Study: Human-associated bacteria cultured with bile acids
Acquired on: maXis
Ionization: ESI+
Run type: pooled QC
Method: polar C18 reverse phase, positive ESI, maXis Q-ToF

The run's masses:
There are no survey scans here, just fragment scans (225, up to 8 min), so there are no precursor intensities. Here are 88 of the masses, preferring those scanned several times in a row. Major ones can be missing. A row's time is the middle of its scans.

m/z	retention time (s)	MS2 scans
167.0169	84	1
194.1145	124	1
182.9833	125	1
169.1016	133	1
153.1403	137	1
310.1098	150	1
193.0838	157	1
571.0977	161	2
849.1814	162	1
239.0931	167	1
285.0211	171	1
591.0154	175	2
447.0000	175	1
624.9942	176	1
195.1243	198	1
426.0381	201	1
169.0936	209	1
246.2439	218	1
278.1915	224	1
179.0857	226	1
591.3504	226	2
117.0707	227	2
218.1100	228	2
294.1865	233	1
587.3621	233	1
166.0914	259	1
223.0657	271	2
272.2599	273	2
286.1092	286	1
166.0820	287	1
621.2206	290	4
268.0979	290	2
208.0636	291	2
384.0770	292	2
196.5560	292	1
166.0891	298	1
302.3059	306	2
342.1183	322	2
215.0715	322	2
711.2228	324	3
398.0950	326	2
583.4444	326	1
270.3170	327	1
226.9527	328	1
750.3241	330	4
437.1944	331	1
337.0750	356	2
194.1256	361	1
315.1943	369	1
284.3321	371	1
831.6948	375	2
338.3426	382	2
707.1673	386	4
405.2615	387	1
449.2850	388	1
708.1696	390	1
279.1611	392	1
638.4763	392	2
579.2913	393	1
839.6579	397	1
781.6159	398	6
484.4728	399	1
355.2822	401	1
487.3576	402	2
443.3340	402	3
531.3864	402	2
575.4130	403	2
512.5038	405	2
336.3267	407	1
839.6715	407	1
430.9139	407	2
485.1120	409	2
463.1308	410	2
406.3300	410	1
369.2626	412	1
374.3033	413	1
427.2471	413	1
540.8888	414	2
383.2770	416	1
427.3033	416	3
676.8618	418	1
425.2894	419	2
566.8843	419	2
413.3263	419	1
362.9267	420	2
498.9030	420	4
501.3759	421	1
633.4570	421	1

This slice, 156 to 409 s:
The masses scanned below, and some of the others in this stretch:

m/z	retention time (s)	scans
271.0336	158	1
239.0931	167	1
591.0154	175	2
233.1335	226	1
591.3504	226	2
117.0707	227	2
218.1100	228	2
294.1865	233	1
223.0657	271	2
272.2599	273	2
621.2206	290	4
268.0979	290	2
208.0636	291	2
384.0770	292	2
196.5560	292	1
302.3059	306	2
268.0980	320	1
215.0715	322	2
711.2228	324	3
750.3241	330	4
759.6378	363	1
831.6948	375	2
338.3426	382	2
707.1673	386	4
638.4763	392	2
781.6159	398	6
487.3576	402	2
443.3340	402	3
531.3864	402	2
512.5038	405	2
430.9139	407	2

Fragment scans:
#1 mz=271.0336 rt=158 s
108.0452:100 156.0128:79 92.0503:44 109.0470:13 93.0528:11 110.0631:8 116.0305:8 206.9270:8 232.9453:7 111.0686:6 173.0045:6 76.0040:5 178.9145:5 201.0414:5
[M+H]+ of C9H10N4O2S2. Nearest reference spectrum sulfamethizole, Cc1nnc(NS(=O)(=O)c2ccc(N)cc2)s1; the fit is partial, so an isomer is as likely. Class: Benzenoids > Benzene and substituted derivatives.
Fragment ions: 92.0503: C6H6N+ | 108.0452: C6H6NO+

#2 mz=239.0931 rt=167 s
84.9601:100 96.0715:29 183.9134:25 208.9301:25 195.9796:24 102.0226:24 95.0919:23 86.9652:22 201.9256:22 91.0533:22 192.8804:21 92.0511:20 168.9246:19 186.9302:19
By mass alone: 91.0533 C7H7+. Commonly read as 91.0533 (benzyl or tropylium), though other structures fit.

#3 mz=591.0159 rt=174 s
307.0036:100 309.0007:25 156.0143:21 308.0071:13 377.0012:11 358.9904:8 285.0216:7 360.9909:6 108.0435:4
Ion formula C20H18Cl2N8NaO4S2+; adduct and structure open. (p = 0.97). Likely class: Benzene and substituted derivatives.
Fragment ions: 108.0435: C6H6NO+

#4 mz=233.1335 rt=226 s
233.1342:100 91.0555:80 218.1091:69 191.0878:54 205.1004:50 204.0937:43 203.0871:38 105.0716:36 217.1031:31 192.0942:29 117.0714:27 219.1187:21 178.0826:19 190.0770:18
Unknown.

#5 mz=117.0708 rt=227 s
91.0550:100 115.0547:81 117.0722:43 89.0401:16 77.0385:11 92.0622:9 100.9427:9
Ion formula C9H9+; adduct and structure open. (p = 1.00).
Fragment ions: 77.0385: C6H5+ loss of C3H4 | 91.0550: C7H7+ loss of C2H2

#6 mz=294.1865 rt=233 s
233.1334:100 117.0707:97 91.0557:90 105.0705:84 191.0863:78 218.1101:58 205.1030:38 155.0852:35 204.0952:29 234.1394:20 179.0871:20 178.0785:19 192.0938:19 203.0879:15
Ion formula C20H24NO+; adduct and structure open. (p = 1.00). Likely class: Dibenzocycloheptenes.
Fragment ions: 105.0705: C8H9+ | 117.0707: C9H9+ | 155.0852: C12H11+ | 178.0785: C14H10+• | 191.0863: C15H11+ | 192.0938: C15H12+• | 218.1101: C17H14+• | 233.1334: C18H17+ loss of C2H7NO

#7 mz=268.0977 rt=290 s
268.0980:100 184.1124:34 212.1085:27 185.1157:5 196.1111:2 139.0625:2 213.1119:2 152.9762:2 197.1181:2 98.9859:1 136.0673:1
Ion formula C16H14NO3+; adduct and structure open. (p = 0.91). Likely class: Coumarins and derivatives. A better scan would help confirm this.
Fragment ions: 184.1124: C13H14N+ loss of C3O3 | 196.1111: C14H14N+ loss of C2O3 | 268.0980: C16H14NO3+ (precursor)

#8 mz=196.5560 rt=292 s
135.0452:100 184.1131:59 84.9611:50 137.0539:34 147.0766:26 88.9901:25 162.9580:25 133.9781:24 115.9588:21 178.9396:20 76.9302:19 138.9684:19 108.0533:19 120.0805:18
Unknown.

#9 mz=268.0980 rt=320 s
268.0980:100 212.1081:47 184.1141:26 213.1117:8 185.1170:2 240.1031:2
Best ion formula, uncertain: C16H14NO3+. Possibly formed in the source. (p = 0.52).
Fragment ions: 212.1081: C14H14NO+ loss of C2O2 | 240.1031: C15H14NO2+ loss of CO | 268.0980: C16H14NO3+ (precursor)

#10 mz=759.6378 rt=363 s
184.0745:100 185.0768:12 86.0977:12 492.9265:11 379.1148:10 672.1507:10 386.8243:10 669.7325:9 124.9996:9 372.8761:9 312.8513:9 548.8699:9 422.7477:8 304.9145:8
sphingomyelin; SM 38:1;O2; C43H87N2O6P; [M+H]+. Only the total of carbons and double bonds is known.
Fragment ions: 124.9996: C2H6O4P+

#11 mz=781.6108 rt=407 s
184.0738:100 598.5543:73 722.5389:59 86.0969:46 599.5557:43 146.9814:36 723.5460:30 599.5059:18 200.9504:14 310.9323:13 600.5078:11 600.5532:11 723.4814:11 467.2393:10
Mass differences fit C3H9N to 722.5389. By mass alone: 86.0969 C5H12N+.

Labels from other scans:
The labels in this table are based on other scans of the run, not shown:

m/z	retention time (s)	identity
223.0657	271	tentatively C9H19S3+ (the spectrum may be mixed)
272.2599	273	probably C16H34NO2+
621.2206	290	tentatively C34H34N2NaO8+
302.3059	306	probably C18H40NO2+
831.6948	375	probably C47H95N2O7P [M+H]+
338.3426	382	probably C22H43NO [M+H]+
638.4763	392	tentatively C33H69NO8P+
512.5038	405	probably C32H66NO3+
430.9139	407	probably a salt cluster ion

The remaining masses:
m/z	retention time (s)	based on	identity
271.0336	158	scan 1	tentatively sulfamethizole or an isomer, C9H10N4O2S2 [M+H]+, often an added standard
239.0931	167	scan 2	unknown
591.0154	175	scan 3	C20H18Cl2N8NaO4S2+
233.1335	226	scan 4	unknown
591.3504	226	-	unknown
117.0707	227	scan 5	C9H9+
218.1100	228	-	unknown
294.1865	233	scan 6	C20H24NO+
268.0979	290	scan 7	probably C16H14NO3+
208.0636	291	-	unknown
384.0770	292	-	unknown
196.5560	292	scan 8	unknown
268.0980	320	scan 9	tentatively C16H14NO3+
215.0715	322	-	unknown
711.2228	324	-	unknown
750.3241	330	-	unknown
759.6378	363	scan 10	SM 38:1;O2, C43H87N2O6P [M+H]+
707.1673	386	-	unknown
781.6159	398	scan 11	unknown
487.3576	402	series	likely an ethoxylated polymer, one of a series 44.026 Da apart in neutral mass
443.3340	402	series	likely an ethoxylated polymer, one of a series 44.026 Da apart in neutral mass
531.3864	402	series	likely an ethoxylated polymer, one of a series 44.026 Da apart in neutral mass